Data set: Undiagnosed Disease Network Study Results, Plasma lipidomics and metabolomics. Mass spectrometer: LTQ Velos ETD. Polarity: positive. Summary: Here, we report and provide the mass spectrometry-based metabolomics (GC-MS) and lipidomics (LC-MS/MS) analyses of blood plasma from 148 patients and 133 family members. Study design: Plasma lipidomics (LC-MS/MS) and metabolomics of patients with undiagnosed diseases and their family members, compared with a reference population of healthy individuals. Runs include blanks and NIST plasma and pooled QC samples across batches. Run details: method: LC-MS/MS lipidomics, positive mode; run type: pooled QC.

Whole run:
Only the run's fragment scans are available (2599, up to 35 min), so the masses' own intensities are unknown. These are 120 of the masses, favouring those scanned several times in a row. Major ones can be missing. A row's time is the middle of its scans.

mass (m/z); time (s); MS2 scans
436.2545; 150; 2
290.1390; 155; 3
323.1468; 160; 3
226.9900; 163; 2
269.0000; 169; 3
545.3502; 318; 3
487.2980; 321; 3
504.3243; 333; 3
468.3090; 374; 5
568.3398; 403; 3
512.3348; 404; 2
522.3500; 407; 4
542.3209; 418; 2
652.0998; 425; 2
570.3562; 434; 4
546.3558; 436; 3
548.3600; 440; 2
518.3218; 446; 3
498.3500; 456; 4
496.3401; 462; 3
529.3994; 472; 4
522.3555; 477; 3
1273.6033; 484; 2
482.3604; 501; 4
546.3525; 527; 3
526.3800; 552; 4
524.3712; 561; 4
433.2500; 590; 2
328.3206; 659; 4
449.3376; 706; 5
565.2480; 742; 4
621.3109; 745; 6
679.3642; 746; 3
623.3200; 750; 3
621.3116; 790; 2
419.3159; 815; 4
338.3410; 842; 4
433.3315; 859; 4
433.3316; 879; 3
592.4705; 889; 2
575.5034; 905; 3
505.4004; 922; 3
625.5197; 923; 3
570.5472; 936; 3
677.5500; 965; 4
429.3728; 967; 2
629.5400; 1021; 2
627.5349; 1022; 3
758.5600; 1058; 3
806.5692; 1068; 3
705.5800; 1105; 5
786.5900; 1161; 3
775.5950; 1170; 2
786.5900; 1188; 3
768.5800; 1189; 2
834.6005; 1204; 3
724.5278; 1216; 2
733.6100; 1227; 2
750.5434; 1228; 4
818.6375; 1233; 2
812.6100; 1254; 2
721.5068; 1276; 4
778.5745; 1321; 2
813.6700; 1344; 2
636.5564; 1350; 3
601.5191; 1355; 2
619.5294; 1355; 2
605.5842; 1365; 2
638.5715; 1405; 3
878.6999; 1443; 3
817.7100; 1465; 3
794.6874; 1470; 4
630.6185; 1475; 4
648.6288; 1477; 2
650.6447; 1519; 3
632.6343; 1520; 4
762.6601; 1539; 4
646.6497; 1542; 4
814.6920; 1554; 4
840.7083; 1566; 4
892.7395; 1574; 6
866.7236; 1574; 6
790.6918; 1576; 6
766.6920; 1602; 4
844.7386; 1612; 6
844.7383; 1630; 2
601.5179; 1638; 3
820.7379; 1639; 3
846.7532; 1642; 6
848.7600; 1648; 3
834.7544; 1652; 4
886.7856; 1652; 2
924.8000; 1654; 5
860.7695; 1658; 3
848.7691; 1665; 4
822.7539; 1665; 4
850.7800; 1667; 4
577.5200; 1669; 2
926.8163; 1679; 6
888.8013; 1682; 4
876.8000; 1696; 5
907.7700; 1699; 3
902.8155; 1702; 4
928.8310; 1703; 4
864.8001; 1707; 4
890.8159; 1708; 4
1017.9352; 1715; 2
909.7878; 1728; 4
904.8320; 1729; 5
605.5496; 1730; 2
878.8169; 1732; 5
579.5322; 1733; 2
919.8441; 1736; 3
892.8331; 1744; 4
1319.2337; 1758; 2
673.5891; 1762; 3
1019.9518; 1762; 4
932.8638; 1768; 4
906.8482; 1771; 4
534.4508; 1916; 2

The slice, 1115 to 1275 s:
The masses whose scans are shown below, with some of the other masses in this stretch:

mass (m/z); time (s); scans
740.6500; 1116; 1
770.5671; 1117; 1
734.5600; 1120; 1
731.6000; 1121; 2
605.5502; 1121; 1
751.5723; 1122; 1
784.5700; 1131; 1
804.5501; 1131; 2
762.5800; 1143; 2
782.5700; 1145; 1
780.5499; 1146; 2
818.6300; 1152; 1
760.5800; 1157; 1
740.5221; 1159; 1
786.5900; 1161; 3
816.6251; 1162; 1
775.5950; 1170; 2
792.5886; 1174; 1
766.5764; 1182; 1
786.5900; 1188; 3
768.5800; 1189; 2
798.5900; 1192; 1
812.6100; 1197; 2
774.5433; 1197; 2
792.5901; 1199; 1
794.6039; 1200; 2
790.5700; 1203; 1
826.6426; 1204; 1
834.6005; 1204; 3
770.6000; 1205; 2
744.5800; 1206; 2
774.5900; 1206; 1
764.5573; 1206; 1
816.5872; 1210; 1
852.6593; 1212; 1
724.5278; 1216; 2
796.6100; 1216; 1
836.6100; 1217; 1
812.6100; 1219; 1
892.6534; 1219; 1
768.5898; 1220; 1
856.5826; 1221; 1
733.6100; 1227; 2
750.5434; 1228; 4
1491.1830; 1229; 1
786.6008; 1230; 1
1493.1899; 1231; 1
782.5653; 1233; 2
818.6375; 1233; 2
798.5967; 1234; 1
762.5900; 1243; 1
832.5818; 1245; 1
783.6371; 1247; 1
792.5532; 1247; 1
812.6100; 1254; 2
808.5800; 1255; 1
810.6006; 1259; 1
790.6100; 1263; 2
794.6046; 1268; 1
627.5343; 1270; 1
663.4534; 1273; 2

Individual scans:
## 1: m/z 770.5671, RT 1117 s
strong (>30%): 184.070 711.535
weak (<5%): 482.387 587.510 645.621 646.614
Ion formula probably C43H81NO8P+. Estimated probability 0.81.

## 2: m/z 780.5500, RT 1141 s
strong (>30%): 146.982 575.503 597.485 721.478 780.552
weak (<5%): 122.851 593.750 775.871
Neutral losses: C3H9N to 721.478. Fragments: 721.478 C39H71NaO8P+, 146.982 C2H5NaO4P+. C42H80NNaO8P+; most likely C42H80NO8P as [M+Na]+. No structure assigned. Estimated probability 0.82. Class: Glycerophospholipids.

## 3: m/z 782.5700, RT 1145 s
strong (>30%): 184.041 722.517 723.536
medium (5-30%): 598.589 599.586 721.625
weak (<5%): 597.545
Ion formula probably C44H81NO8P+.

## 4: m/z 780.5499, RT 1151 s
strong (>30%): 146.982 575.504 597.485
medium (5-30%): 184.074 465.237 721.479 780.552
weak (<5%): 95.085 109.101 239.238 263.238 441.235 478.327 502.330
Neutral losses: C3H9N to 721.479. C42H80NNaO8P+; most likely C42H80NO8P as [M+Na]+. No structure assigned. Estimated probability 0.83. Class: Glycerophospholipids.

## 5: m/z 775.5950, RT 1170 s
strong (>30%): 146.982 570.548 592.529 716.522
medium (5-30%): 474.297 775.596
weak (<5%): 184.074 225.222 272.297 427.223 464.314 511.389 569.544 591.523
Neutral losses: C3H9N to 716.522. Ion formula probably C42H84N2O8P+. A better scan would help confirm this. Estimated probability 0.74.

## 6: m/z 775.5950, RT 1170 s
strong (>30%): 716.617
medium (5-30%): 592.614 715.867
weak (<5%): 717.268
Ion formula probably C42H84N2O8P+. A better scan would help confirm this.

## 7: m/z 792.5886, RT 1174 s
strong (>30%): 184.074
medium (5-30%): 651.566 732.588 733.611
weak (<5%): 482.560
Ion formula probably C46H83NO7P+. Estimated probability 0.84. Class: Glycerophospholipids.

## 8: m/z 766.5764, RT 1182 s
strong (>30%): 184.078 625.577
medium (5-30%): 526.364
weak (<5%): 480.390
Ion formula probably C44H81NO7P+. Much of the strong signal is not assigned to this ion.

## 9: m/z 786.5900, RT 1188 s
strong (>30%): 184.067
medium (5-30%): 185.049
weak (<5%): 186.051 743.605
Ion formula probably C44H83NO8P+. The selected precursor is its M+2 isotope peak.

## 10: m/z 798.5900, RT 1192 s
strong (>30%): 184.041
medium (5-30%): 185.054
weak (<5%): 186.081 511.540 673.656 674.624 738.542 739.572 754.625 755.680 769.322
Ion formula probably C45H83NO8P+. The selected precursor is its M+2 isotope peak.

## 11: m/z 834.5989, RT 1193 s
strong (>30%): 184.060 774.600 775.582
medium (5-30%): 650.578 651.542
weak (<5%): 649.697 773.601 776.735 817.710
Ion formula probably C48H85NO8P+. A better scan would help confirm this.

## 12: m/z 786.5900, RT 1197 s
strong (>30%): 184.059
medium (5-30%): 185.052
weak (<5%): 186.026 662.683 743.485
Ion formula probably C44H83NO8P+. The selected precursor is its M+2 isotope peak.

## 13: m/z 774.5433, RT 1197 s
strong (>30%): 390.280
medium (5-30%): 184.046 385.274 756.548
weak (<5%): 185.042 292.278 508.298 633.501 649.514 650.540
Fragment formulas: 390.280 C27H36NO+, 385.274 C25H37O3+. Ion formula probably C45H77NO7P+. Estimated probability 0.72.

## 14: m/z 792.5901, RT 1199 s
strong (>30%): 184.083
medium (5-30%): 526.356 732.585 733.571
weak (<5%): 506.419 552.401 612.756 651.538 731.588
Ion formula probably C46H83NO7P+.

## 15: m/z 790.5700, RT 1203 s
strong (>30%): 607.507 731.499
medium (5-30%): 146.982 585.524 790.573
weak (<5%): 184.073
Neutral losses: C3H9N to 731.499. C44H82NNaO7P+; most likely C44H82NO7P as [M+Na]+. No structure assigned. Estimated probability 0.77. Class: Glycerophospholipids.

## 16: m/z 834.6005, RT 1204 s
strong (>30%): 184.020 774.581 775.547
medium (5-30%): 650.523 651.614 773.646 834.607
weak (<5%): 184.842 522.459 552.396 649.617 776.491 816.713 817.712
Neutral losses: C2H4O2 to 774.581. Ion formula probably C48H85NO8P+. A better scan would help confirm this.

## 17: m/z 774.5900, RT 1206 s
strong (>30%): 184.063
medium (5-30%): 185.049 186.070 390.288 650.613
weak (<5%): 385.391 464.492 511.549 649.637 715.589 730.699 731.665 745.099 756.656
Ion formula probably C46H80NO8+. A better scan would help confirm this. Much of the strong signal is not assigned to this ion.

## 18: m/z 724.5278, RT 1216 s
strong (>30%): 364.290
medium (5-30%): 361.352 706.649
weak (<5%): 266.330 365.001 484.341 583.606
Probably PE 36:3, C41H76NO8P, as [M+H-H2O]+. A better scan would help confirm this. Estimated probability 0.76.

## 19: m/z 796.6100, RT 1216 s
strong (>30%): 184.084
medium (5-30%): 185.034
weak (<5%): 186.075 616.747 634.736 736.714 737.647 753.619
Ion formula probably C46H85NO7P+. The selected precursor is its M+2 isotope peak.

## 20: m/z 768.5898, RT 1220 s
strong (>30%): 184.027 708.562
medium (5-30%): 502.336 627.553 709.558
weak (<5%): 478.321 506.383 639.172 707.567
Ion formula probably C44H83NO7P+. Estimated probability 0.79. Class: Glycerophospholipids. A better scan would help confirm this.

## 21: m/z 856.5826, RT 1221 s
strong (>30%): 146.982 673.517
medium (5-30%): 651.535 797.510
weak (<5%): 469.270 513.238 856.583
Neutral losses: C3H9N to 797.510. Assigned ions: 797.510 C45H75NaO8P+, 513.238 C27H39NaO6P+, 146.982 C2H5NaO4P+. Tentatively the lipid PC 40:6 (C48H84NO8P, [M+Na]+). Estimated probability 0.61.

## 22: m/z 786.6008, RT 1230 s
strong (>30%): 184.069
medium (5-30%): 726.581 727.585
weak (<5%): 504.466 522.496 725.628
Neutral losses: C2H4O2 to 726.581. Composition C44H85NO8P+; not identified further.

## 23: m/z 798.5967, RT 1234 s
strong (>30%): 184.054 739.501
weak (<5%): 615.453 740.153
Ion formula probably C45H85NO8P+. A better scan would help confirm this. Much of the strong signal is not assigned to this ion.

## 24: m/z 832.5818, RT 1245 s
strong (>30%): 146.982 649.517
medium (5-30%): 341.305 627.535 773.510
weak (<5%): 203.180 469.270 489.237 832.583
Neutral losses: C3H9N to 773.510. Fragment formulas: 773.510 C43H75NaO8P+, 146.982 C2H5NaO4P+. Tentatively the lipid PC 38:4 (C46H84NO8P, [M+Na]+). Estimated probability 0.50.

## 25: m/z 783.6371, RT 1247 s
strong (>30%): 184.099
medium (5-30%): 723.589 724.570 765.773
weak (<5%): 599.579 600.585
Probably SM 40:3;O2, C45H87N2O6P, as [M+H]+. A better scan would help confirm this. Estimated probability 0.80.

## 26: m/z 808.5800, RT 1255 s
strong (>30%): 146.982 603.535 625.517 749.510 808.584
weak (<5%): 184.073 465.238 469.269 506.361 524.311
Neutral losses: C3H9N to 749.510. Fragments: 749.510 C41H75NaO8P+, 146.982 C2H5NaO4P+. Ion formula probably C44H84NNaO8P+. Estimated probability 0.64. Class: Glycerophospholipids.

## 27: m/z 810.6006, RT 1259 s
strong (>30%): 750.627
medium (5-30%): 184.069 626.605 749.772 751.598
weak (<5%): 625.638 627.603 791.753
Composition C46H85NO8P+; not identified further.

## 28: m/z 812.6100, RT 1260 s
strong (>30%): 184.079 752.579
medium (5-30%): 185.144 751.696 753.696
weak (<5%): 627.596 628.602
Ion formula probably C46H85NO8P+. The selected precursor is its M+2 isotope peak.

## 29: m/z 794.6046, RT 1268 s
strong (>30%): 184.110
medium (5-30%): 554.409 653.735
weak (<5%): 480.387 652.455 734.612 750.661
Ion formula probably C46H85NO7P+. Another ion of the same compound would help confirm this. Estimated probability 0.57.

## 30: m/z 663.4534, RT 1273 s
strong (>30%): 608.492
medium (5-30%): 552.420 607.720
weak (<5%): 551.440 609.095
Composition C42H64O4P+; not identified further. A better scan would help confirm this. Much of the strong signal is not assigned to this ion.

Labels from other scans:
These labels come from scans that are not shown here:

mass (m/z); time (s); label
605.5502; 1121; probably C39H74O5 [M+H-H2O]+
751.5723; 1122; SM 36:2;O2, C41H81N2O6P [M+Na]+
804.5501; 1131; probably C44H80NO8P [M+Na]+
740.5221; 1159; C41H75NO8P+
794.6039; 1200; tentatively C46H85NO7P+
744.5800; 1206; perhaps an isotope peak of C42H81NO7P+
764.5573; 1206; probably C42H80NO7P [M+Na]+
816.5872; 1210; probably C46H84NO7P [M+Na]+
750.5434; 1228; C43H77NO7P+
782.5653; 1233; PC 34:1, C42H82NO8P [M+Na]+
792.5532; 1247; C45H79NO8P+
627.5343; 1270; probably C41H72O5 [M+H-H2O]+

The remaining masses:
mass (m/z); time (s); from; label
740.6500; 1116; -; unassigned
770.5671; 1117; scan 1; tentatively C43H81NO8P+
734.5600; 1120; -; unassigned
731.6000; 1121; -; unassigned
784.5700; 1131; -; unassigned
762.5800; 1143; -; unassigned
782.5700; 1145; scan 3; tentatively C44H81NO8P+
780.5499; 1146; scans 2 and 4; probably C42H80NO8P [M+Na]+
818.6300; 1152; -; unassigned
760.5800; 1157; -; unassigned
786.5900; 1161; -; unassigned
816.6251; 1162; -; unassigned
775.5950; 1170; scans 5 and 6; tentatively C42H84N2O8P+
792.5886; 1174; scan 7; tentatively C46H83NO7P+
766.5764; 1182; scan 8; tentatively C44H81NO7P+ (the spectrum may be mixed)
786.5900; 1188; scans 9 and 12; perhaps an isotope peak of C44H83NO8P+
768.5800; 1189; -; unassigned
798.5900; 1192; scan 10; perhaps an isotope peak of C45H83NO8P+
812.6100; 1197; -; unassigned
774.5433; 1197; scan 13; tentatively C45H77NO7P+
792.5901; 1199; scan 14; tentatively C46H83NO7P+
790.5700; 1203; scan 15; probably C44H82NO7P [M+Na]+
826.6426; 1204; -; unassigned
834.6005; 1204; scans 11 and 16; tentatively C48H85NO8P+
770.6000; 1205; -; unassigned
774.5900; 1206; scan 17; tentatively C46H80NO8+ (the spectrum may be mixed)
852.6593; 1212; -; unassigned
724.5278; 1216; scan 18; likely PE 36:3, C41H76NO8P [M+H-H2O]+
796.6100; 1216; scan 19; perhaps an isotope peak of C46H85NO7P+
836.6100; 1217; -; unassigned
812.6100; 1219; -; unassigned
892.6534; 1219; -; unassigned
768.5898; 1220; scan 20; tentatively C44H83NO7P+
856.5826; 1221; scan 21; tentatively PC 40:6, C48H84NO8P [M+Na]+
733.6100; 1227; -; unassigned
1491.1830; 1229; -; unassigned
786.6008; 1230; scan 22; probably C44H85NO8P+
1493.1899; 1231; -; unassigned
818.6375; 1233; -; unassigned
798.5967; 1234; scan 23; tentatively C45H85NO8P+ (the spectrum may be mixed)
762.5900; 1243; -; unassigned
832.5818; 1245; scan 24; tentatively PC 38:4, C46H84NO8P [M+Na]+
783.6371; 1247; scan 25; likely SM 40:3;O2, C45H87N2O6P [M+H]+
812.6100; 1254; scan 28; perhaps an isotope peak of C46H85NO8P+
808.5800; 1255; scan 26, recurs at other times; tentatively C44H84NNaO8P+ (perhaps background, or a peak's tail)
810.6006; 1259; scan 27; probably C46H85NO8P+
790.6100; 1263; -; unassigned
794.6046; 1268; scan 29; tentatively C46H85NO7P+
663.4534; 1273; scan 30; probably C42H64O4P+ (the spectrum may be mixed)